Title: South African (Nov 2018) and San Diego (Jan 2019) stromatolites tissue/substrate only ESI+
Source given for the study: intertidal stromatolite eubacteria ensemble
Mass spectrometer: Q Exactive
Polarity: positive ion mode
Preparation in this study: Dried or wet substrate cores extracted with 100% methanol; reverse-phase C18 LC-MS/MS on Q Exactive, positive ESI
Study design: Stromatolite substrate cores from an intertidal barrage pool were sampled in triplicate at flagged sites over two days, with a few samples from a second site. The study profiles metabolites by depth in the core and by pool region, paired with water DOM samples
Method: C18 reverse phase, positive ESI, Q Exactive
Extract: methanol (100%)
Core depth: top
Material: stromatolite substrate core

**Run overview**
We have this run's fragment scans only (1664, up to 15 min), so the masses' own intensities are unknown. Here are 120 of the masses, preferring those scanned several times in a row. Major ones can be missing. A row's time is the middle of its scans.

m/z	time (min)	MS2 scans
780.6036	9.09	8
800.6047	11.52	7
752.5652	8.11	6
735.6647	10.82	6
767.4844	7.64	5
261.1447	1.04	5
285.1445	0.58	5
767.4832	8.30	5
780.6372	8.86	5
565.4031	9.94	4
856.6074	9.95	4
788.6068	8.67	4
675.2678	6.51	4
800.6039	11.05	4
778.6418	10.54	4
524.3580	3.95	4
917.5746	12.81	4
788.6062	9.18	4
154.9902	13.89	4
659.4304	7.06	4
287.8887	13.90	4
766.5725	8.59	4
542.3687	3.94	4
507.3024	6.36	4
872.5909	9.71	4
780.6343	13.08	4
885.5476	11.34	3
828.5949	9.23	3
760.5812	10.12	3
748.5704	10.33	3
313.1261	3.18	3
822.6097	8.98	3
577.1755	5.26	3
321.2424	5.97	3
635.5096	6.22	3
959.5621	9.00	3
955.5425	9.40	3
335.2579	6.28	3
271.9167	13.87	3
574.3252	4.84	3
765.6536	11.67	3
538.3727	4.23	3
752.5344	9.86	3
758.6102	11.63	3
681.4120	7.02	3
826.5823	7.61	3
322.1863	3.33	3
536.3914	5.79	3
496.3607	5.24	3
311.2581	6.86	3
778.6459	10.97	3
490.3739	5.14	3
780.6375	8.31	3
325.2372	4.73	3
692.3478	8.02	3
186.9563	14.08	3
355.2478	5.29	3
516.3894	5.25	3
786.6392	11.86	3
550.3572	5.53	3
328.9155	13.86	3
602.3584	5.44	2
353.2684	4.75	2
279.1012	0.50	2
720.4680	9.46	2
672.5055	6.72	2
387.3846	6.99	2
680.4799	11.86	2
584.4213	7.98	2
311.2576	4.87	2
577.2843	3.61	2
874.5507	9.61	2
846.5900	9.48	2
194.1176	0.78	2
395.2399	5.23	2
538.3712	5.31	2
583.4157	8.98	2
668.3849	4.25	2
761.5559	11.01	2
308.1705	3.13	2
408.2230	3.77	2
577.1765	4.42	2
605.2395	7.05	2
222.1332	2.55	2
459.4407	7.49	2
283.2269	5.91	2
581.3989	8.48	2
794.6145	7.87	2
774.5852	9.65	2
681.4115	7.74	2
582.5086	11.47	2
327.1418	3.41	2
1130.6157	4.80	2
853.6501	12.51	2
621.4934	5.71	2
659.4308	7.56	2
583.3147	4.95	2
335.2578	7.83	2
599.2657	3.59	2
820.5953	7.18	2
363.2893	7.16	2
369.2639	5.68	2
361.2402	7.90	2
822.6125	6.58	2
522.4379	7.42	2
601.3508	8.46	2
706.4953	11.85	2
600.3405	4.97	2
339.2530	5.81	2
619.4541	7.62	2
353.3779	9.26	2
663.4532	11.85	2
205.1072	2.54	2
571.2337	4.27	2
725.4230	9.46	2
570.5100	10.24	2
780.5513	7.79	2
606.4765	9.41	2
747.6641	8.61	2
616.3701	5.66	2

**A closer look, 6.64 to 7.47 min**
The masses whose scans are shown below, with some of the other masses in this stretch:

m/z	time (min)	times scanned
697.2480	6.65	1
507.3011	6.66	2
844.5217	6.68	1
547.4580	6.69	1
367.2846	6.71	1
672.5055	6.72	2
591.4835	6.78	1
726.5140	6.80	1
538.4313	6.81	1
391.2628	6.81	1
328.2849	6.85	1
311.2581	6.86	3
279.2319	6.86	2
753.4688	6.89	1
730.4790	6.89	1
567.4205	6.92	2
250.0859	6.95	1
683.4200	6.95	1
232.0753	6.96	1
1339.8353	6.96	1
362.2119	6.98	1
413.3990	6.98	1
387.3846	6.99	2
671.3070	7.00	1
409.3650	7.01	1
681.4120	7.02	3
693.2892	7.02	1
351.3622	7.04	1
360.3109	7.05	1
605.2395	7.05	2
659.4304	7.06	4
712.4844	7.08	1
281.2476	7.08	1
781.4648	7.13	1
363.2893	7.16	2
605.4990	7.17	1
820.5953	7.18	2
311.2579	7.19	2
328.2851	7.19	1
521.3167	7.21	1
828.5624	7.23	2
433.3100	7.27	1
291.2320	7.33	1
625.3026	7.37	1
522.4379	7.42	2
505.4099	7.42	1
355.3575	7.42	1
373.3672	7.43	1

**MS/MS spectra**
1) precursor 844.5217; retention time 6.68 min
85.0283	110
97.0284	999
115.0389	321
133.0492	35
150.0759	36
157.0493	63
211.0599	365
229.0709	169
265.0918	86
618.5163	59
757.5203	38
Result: By mass alone: 115.0389 C5H7O3+, 97.0284 C5H5O2+, 85.0283 C4H5O2+.

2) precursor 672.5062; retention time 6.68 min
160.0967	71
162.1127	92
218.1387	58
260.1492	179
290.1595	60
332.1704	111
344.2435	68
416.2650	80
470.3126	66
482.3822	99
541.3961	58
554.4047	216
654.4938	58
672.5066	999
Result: Formula candidates: C37H70NO9+, score 0.49. Precursor loses H2O to 654.4938. By mass alone: 162.1127 C7H16NO3+, 160.0967 C7H14NO3+.

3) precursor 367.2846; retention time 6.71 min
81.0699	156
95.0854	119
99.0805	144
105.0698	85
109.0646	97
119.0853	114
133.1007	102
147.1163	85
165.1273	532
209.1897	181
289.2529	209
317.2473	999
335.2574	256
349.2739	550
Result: Ion formula C22H39O4+; adduct and structure open.
Peak assignments:
  81.0699 C6H9+
  95.0854 C7H11+
  99.0805 C6H11O+
  105.0698 C8H9+
  109.0646 C7H9O+
  119.0853 C9H11+
  133.1007 C10H13+
  147.1163 C11H15+
  165.1273 C11H17O+
  209.1897 C14H25O+
  289.2529 C20H33O+ (C2H6O3 lost)
  317.2473 C21H33O2+
  335.2574 C21H35O3+ (CH4O lost)
  349.2739 C22H37O3+ (H2O lost)

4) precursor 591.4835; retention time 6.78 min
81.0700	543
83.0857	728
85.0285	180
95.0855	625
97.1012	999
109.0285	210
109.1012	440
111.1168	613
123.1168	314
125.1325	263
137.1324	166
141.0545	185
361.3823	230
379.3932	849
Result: Likely formula C33H66O8 ([M+H]+, ion C33H67O8+).
Peak assignments:
  81.0700 C6H9+
  83.0857 C6H11+
  85.0285 C4H5O2+
  95.0855 C7H11+
  97.1012 C7H13+
  109.0285 C6H5O2+
  109.1012 C8H13+
  111.1168 C8H15+
  123.1168 C9H15+
  125.1325 C9H17+
  137.1324 C10H17+
  141.0545 C7H9O3+
  379.3932 C26H51O+

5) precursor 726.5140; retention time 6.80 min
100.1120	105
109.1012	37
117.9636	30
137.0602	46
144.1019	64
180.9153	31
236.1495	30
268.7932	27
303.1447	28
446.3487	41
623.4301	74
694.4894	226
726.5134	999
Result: Formula candidates: C40H72NO10+, score 0.78. Top candidate: [M+H]+ of C40H71NO10. If C40H72NO10+: assigned product ions: 694.4894 C39H68NO9+, 623.4301 C39H59O6+, 446.3487 C24H48NO6+, 303.1447 C14H23O7+, 236.1495 C10H22NO5+, 144.1019 C7H14NO2+, 137.0602 C8H9O2+, 109.1012 C8H13+, 100.1120 C6H14N+. Precursor loses CH4O to 694.4894.

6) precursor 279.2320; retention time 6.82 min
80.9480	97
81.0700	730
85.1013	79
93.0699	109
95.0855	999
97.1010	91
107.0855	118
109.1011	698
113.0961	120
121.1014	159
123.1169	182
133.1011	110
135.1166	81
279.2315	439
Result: Ion formula C18H31O2+; adduct and structure open. Likely class: Fatty Acyls.
Peak assignments:
  81.0700 C6H9+
  85.1013 C6H13+
  93.0699 C7H9+
  95.0855 C7H11+
  97.1010 C7H13+
  107.0855 C8H11+
  109.1011 C8H13+
  113.0961 C7H13O+
  121.1014 C9H13+
  123.1169 C9H15+
  133.1011 C10H13+
  135.1166 C10H15+
  279.2315 precursor

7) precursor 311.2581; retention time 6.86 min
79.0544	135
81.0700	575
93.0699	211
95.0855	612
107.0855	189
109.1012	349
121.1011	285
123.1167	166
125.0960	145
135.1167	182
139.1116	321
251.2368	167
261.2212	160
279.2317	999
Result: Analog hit: FA 18:2;O | [M+H]+ | delta +14.0157 | +CH2. That gives C19H34O3 ([M+H]+). Probably one more CH2 (methylated form or homolog); the site is not known. The link is tentative.
Peak assignments:
  79.0544 C6H7+
  81.0700 C6H9+
  93.0699 C7H9+
  95.0855 C7H11+
  107.0855 C8H11+
  109.1012 C8H13+
  121.1011 C9H13+
  123.1167 C9H15+
  125.0960 C8H13O+
  135.1167 C10H15+
  139.1116 C9H15O+
  251.2368 C17H31O+ (C2H4O2 lost)
  261.2212 C18H29O+
  279.2317 C18H31O2+ (CH4O lost)

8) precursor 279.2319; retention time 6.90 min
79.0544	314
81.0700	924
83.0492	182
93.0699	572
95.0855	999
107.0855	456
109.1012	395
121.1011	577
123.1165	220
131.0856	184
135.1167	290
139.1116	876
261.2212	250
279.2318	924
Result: Ion formula C18H31O2+; adduct and structure open. Likely class: Fatty Acyls.
Peak assignments:
  79.0544 C6H7+
  81.0700 C6H9+
  83.0492 C5H7O+
  93.0699 C7H9+
  95.0855 C7H11+
  107.0855 C8H11+
  109.1012 C8H13+
  121.1011 C9H13+
  123.1165 C9H15+
  131.0856 C10H11+
  135.1167 C10H15+
  139.1116 C9H15O+
  261.2212 C18H29O+ (H2O lost)
  279.2318 precursor

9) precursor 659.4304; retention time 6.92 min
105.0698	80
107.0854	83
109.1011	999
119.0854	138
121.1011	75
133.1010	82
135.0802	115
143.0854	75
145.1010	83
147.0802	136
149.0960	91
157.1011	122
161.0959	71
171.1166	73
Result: [M+H]+, C42H58O6, CC(=O)OC1CC(C)(C)C(=C=CC(C)=CC=CC(C)=CC=CC=C(C)C=CC=C(C)C(=O)CC23OC2(C)CC(O)CC3(C)C)C(C)(O)C1, Fucoxanthin [level 2]. Class: Prenol lipids.
Peak assignments:
  105.0698 C8H9+
  107.0854 C8H11+
  109.1011 C8H13+
  119.0854 C9H11+
  121.1011 C9H13+
  133.1010 C10H13+
  135.0802 C9H11O+
  143.0854 C11H11+
  145.1010 C11H13+
  147.0802 C10H11O+
  149.0960 C10H13O+
  157.1011 C12H13+
  161.0959 C11H13O+
  171.1166 C13H15+

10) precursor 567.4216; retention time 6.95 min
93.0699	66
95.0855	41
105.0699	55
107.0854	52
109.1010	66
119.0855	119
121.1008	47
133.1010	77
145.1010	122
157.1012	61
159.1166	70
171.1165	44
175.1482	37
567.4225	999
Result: Likely formula C40H54O2 ([M+H]+, ion C40H55O2+). Likely class: Prenol lipids.
Peak assignments:
  93.0699 C7H9+
  95.0855 C7H11+
  105.0699 C8H9+
  107.0854 C8H11+
  109.1010 C8H13+
  119.0855 C9H11+
  121.1008 C9H13+
  133.1010 C10H13+
  145.1010 C11H13+
  157.1012 C12H13+
  159.1166 C12H15+
  171.1165 C13H15+
  175.1482 C13H19+
  567.4225 precursor
Chance of each structure for C40H54O2 [M+H]+:
  0.11 Diatoxanthin, CC(C#CC1=C(C)CC(O)CC1(C)C)=CC=CC(C)=CC=CC=C(C)C=CC=C(C)C=CC1=C(C)CC(O)CC1(C)C
  0.89 none of these

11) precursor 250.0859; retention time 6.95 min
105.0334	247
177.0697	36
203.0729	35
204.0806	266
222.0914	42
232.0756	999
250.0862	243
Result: Ion formula C16H12NO2+; adduct and structure open.
Peak assignments:
  105.0334 C7H5O+
  204.0806 C15H10N+ (CH2O2 lost)
  222.0914 C15H12NO+ (CO lost)
  232.0756 C16H10NO+ (H2O lost)
  250.0862 precursor

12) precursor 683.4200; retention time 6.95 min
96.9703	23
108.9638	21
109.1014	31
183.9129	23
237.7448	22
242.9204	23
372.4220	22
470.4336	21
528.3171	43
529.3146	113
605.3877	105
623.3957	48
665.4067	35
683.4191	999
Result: Tentative composition C42H58NaO6+. What was isolated is the M+2 isotope of that ion.

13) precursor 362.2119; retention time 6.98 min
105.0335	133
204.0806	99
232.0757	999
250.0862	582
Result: Level 2: Octocrylene | C24H27NO2 | [M+H]+ | CCCCC(CC)COC(=O)C(C#N)=C(c1ccccc1)c1ccccc1. Class: Benzenoids > Benzene and substituted derivatives.
Peak assignments:
  105.0335 C7H5O+
  204.0806 C15H10N+ from *C(C#N)=C(c1ccccc1)c1ccccc1
  232.0757 C16H10NO+ from *C(=O)C(C#N)=C(c1ccccc1)c1ccccc1
  250.0862 C16H12NO2+ from *OC(=O)C(C#N)=C(c1ccccc1)c1ccccc1

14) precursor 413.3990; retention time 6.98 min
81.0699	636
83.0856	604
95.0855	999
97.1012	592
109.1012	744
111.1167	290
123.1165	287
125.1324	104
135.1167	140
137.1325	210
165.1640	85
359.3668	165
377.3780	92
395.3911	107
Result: Likely formula C26H52O3 ([M+H]+, ion C26H53O3+).
Peak assignments:
  81.0699 C6H9+
  83.0856 C6H11+
  95.0855 C7H11+
  97.1012 C7H13+
  109.1012 C8H13+
  111.1167 C8H15+
  123.1165 C9H15+
  125.1324 C9H17+
  135.1167 C10H15+
  137.1325 C10H17+
  165.1640 C12H21+
  359.3668 C26H47+ (3 H2O lost)
  377.3780 C26H49O+ (2 H2O lost)

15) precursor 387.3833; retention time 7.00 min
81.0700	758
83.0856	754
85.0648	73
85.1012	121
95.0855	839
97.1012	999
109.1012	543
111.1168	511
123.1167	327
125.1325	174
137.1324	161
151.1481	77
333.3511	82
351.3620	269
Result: Likely formula C24H50O3 ([M+H]+, ion C24H51O3+). Likely class: Fatty Acyls.
Peak assignments:
  81.0700 C6H9+
  83.0856 C6H11+
  85.0648 C5H9O+
  85.1012 C6H13+
  95.0855 C7H11+
  97.1012 C7H13+
  109.1012 C8H13+
  111.1168 C8H15+
  123.1167 C9H15+
  125.1325 C9H17+
  137.1324 C10H17+
  151.1481 C11H19+
  333.3511 C24H45+ (3 H2O lost)
  351.3620 C24H47O+ (2 H2O lost)
Chance of each structure for C24H50O3 [M+H]+:
  0.07 tetracosane-1,6,24-triol, OCCCCCCCCCCCCCCCCCCC(O)CCCCCO
  0.03 OCCCCCCCCCCCCCCCCCCCCCCC(O)CO (in silico)
  0.90 none of these

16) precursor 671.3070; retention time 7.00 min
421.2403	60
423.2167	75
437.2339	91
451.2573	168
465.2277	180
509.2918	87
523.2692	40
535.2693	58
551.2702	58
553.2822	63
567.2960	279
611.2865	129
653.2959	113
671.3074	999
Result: Formula candidates: C35H42F3N4O6+, score 0.70. Top candidate: [M+H]+ of C35H41F3N4O6. If C35H42F3N4O6+: peaks explained: 653.2959 C35H40F3N4O5+, 611.2865 C33H38F3N4O4+, 551.2702 C32H37F2N2O4+. Precursor loses H2O to 653.2959, C2H4O2 to 611.2865.

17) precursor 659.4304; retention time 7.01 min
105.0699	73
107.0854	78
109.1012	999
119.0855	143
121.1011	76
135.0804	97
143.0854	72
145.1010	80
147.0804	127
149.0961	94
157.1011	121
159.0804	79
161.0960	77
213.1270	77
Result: [M+H]+, C42H58O6, O1C2(C)CC(O)CC(C)(C)C12CC(=O)C(C)=CC=CC(C)=CC=CC=C(C)C=CC=C(C)C=C=C1C(C)(C)CC(OC(C)=O)CC1(C)O, Fucoxanthin [level 2]. Compound class: Lipids and lipid-like molecules / Prenol lipids.
Peak assignments:
  105.0699 C8H9+
  107.0854 C8H11+
  109.1012 C8H13+
  119.0855 C9H11+
  121.1011 C9H13+
  135.0804 C9H11O+
  143.0854 C11H11+
  145.1010 C11H13+
  147.0804 C10H11O+
  149.0961 C10H13O+
  157.1011 C12H13+
  159.0804 C11H11O+
  161.0960 C11H13O+
  213.1270 C15H17O+

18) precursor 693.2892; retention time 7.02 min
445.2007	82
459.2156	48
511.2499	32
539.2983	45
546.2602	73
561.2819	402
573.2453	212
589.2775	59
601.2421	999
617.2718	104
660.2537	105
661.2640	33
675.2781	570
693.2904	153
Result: Formula candidates: C36H44F3O10+, score 0.36; C39H46FO8S+, score 0.36; C36H46NaO12+, score 0.24. Precursor loses H2O to 675.2781.

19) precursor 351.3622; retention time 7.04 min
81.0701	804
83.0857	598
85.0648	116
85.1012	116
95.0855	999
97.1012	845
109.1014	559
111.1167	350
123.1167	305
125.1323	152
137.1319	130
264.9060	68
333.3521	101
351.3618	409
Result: Elutes with scan 15, and together they fit one molecule, C24H50O3, as [M+H]+ there and [M+H-2H2O]+ here. That would make the ion C24H47O+.
Peak assignments:
  81.0701 C6H9+
  83.0857 C6H11+
  85.0648 C5H9O+
  85.1012 C6H13+
  95.0855 C7H11+
  97.1012 C7H13+
  109.1014 C8H13+
  111.1167 C8H15+
  123.1167 C9H15+
  125.1323 C9H17+
  137.1319 C10H17+
  333.3521 C24H45+ (H2O lost)
  351.3618 precursor

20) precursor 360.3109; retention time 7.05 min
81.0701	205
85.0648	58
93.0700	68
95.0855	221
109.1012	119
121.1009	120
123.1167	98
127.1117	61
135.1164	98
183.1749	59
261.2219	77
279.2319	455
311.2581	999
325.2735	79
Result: Likely formula C20H38O4 ([M+NH4]+, ion C20H42NO4+).
Peak assignments:
  81.0701 C6H9+
  85.0648 C5H9O+
  93.0700 C7H9+
  95.0855 C7H11+
  109.1012 C8H13+
  121.1009 C9H13+
  123.1167 C9H15+
  127.1117 C8H15O+
  135.1164 C10H15+
  183.1749 C12H23O+
  261.2219 C18H29O+
  279.2319 C18H31O2+
  311.2581 C19H35O3+
  325.2735 C20H37O3+ (H2O + NH3 lost)

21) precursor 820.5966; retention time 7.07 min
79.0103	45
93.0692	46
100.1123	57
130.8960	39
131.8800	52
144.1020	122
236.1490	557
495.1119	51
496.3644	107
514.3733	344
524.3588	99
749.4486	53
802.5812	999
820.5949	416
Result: By mass alone: 144.1020 C7H14NO2+, 100.1123 C6H14N+.

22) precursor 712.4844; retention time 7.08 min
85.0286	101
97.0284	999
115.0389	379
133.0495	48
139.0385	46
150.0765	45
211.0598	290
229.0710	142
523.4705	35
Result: Formula candidates: C35H70NO13+, score 0.66. Top candidate: [M+NH4]+ of C35H66O13. If C35H70NO13+: peaks explained: 229.0710 C10H13O6+, 211.0598 C10H11O5+, 150.0765 C5H12NO4+, 139.0385 C7H7O3+, 133.0495 C5H9O4+, 115.0389 C5H7O3+, 97.0284 C5H5O2+, 85.0286 C4H5O2+.

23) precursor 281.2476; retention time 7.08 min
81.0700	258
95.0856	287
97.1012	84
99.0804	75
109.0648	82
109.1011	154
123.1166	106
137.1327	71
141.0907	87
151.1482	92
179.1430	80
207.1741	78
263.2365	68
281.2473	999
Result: Ion formula C18H33O2+; adduct and structure open.
Peak assignments:
  81.0700 C6H9+
  95.0856 C7H11+
  97.1012 C7H13+
  99.0804 C6H11O+
  109.0648 C7H9O+
  109.1011 C8H13+
  123.1166 C9H15+
  137.1327 C10H17+
  141.0907 C8H13O2+
  151.1482 C11H19+
  179.1430 C12H19O+
  207.1741 C14H23O+ (C4H10O lost)
  263.2365 C18H31O+ (H2O lost)
  281.2473 precursor

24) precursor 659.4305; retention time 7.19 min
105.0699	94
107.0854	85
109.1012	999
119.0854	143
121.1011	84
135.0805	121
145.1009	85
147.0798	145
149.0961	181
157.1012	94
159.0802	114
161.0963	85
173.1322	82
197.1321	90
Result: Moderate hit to Fucoxanthin, CC(=O)OC1CC(C)(C)C(=C=CC(C)=CC=CC(C)=CC=CC=C(C)C=CC=C(C)C(=O)CC23OC2(C)CC(O)CC3(C)C)C(C)(O)C1; C42H58O6 as [M+H]+. The formula is firmer than the structure. Class: Lipids and lipid-like molecules / Prenol lipids.
Peak assignments:
  105.0699 C8H9+
  107.0854 C8H11+
  109.1012 C8H13+
  119.0854 C9H11+
  121.1011 C9H13+
  135.0805 C9H11O+
  145.1009 C11H13+
  147.0798 C10H11O+
  149.0961 C10H13O+
  157.1012 C12H13+
  159.0802 C11H11O+
  161.0963 C11H13O+
  173.1322 C13H17+
  197.1321 C15H17+

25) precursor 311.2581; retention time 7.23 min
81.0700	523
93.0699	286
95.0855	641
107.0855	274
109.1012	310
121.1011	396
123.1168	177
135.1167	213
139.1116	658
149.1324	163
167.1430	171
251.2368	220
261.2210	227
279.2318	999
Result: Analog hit: FA 18:2;O | [M+H]+ | delta +14.0157 | +CH2. Likely C19H34O3, observed as [M+H]+. The formula is firmer than the structure.
Peak assignments:
  81.0700 C6H9+
  93.0699 C7H9+
  95.0855 C7H11+
  107.0855 C8H11+
  109.1012 C8H13+
  121.1011 C9H13+
  123.1168 C9H15+
  135.1167 C10H15+
  139.1116 C9H15O+
  149.1324 C11H17+
  167.1430 C11H19O+
  251.2368 C17H31O+ (C2H4O2 lost)
  261.2210 C18H29O+
  279.2318 C18H31O2+ (CH4O lost)

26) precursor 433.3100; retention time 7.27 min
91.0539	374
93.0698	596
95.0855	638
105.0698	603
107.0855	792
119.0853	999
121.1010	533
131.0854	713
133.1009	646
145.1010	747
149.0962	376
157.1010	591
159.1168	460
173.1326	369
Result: Ion formula C30H41O2+; adduct and structure open.
Peak assignments:
  91.0539 C7H7+
  93.0698 C7H9+
  95.0855 C7H11+
  105.0698 C8H9+
  107.0855 C8H11+
  119.0853 C9H11+
  121.1010 C9H13+
  131.0854 C10H11+
  133.1009 C10H13+
  145.1010 C11H13+
  149.0962 C10H13O+
  157.1010 C12H13+
  159.1168 C12H15+
  173.1326 C13H17+

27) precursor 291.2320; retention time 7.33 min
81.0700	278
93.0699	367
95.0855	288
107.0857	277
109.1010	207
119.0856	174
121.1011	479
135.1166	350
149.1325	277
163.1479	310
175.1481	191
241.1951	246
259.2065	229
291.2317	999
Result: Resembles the [M+H-H2O]+ spectrum of FA 18:3;O (m/z 277.2162); the precursor differs by +CH2. That gives C19H31O2+. Reads as one more CH2 (methylated form or homolog). The formula is firmer than the structure.
Peak assignments:
  81.0700 C6H9+
  93.0699 C7H9+
  95.0855 C7H11+
  107.0857 C8H11+
  109.1010 C8H13+
  119.0856 C9H11+
  121.1011 C9H13+
  135.1166 C10H15+
  149.1325 C11H17+
  163.1479 C12H19+
  175.1481 C13H19+
  241.1951 C18H25+
  259.2065 C18H27O+ (CH4O lost)
  291.2317 precursor

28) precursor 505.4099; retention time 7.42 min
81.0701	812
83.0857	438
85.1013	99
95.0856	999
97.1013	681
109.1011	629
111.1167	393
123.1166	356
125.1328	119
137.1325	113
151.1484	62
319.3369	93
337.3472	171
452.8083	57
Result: Formula only (level 4): C28H56O7, [M+H]+.
Peak assignments:
  81.0701 C6H9+
  83.0857 C6H11+
  85.1013 C6H13+
  95.0856 C7H11+
  97.1013 C7H13+
  109.1011 C8H13+
  111.1167 C8H15+
  123.1166 C9H15+
  125.1328 C9H17+
  137.1325 C10H17+
  151.1484 C11H19+
  337.3472 C23H45O+

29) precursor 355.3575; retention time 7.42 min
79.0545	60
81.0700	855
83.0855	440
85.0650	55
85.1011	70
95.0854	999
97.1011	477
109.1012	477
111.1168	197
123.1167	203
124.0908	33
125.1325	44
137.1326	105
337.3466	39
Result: Ion formula C23H47O2+; adduct and structure open.
Peak assignments:
  79.0545 C6H7+
  81.0700 C6H9+
  83.0855 C6H11+
  85.0650 C5H9O+
  85.1011 C6H13+
  95.0854 C7H11+
  97.1011 C7H13+
  109.1012 C8H13+
  111.1168 C8H15+
  123.1167 C9H15+
  125.1325 C9H17+
  137.1326 C10H17+

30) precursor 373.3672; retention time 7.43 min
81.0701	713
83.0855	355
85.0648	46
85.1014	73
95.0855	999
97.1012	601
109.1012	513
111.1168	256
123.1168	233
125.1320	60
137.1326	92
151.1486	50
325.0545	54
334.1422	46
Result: Likely formula C23H48O3 ([M+H]+, ion C23H49O3+).
Peak assignments:
  81.0701 C6H9+
  83.0855 C6H11+
  85.0648 C5H9O+
  85.1014 C6H13+
  95.0855 C7H11+
  97.1012 C7H13+
  109.1012 C8H13+
  111.1168 C8H15+
  123.1168 C9H15+
  125.1320 C9H17+
  137.1326 C10H17+
  151.1486 C11H19+

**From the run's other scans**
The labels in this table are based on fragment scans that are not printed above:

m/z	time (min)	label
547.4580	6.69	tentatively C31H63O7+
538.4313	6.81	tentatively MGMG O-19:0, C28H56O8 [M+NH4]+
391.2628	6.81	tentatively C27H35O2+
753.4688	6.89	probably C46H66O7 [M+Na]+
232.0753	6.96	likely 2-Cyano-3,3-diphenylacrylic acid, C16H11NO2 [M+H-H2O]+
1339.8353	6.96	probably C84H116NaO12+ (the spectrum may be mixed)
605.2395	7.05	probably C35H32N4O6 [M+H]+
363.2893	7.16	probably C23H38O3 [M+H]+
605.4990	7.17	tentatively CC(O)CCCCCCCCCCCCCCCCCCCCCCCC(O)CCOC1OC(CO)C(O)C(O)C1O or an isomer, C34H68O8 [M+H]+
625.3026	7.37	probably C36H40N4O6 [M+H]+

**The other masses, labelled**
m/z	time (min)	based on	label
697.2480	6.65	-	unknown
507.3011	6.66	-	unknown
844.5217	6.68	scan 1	unknown
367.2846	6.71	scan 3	C22H39O4+
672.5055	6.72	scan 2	unknown
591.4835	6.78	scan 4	probably C33H66O8 [M+H]+
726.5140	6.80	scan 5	unknown
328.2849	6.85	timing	probably [M+NH4]+ of the molecule that gives 311.2581 (C19H34O3)
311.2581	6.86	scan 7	probably C19H34O3 [M+H]+
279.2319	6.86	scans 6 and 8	C18H31O2+
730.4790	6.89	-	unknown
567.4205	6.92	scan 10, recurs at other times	probably C40H54O2 [M+H]+ (perhaps background, or a peak's tail)
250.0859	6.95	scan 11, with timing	probably [M+H]+ of the molecule that gives 232.0753 (likely 2-Cyano-3,3-diphenylacrylic acid)
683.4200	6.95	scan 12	perhaps an isotope peak of C42H58NaO6+
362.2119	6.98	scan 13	putatively Octocrylene, C24H27NO2 [M+H]+, usually a lab contaminant
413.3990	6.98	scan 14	probably C26H52O3 [M+H]+
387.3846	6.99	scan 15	probably C24H50O3 [M+H]+
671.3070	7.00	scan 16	unknown
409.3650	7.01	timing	probably [M+Na]+ of the molecule that gives 387.3846 (C24H50O3)
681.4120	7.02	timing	probably [M+Na]+ of the molecule that gives 659.4304 (putatively Fucoxanthin)
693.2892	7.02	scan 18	unknown
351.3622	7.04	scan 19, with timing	probably [M+H-2H2O]+ of the molecule that gives 387.3846 (C24H50O3)
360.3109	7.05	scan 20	probably C20H38O4 [M+NH4]+
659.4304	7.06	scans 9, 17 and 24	putatively Fucoxanthin, C42H58O6 [M+H]+
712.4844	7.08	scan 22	unknown
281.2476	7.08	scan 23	C18H33O2+
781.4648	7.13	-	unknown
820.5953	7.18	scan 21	unknown
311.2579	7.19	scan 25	probably C19H34O3 [M+H]+
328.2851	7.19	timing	probably [M+NH4]+ of the molecule that gives 311.2579 (C19H34O3)
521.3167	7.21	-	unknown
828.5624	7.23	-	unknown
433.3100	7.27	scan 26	C30H41O2+
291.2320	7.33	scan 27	C19H31O2+
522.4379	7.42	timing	probably [M+NH4]+ of the molecule that gives 505.4099 (C28H56O7)
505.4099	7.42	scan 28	probably C28H56O7 [M+H]+
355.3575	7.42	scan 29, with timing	probably [M+H-H2O]+ of the molecule that gives 373.3672 (C23H48O3)
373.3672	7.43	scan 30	probably C23H48O3 [M+H]+

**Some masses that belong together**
- At 6.86 min, 2 masses probably come from one molecule, C19H34O3: 311.2581 [M+H]+ and 328.2849 [M+NH4]+.
- At 6.96 min, 2 masses probably come from one molecule, likely 2-Cyano-3,3-diphenylacrylic acid (C16H11NO2): 232.0753 [M+H-H2O]+ and 250.0859 [M+H]+.
- At 6.99 min, 3 masses probably come from one molecule, C24H50O3: 387.3846 [M+H]+, 409.3650 [M+Na]+ and 351.3622 [M+H-2H2O]+.
- At 7.06 min, 2 masses probably come from one molecule, putatively Fucoxanthin (C42H58O6): 659.4304 [M+H]+ and 681.4120 [M+Na]+.
- At 7.19 min, 2 masses probably come from one molecule, C19H34O3: 311.2579 [M+H]+ and 328.2851 [M+NH4]+.
- At 7.42 min, 2 masses probably come from one molecule, C28H56O7: 505.4099 [M+H]+ and 522.4379 [M+NH4]+.
- At 7.43 min, 2 masses probably come from one molecule, C23H48O3: 373.3672 [M+H]+ and 355.3575 [M+H-H2O]+.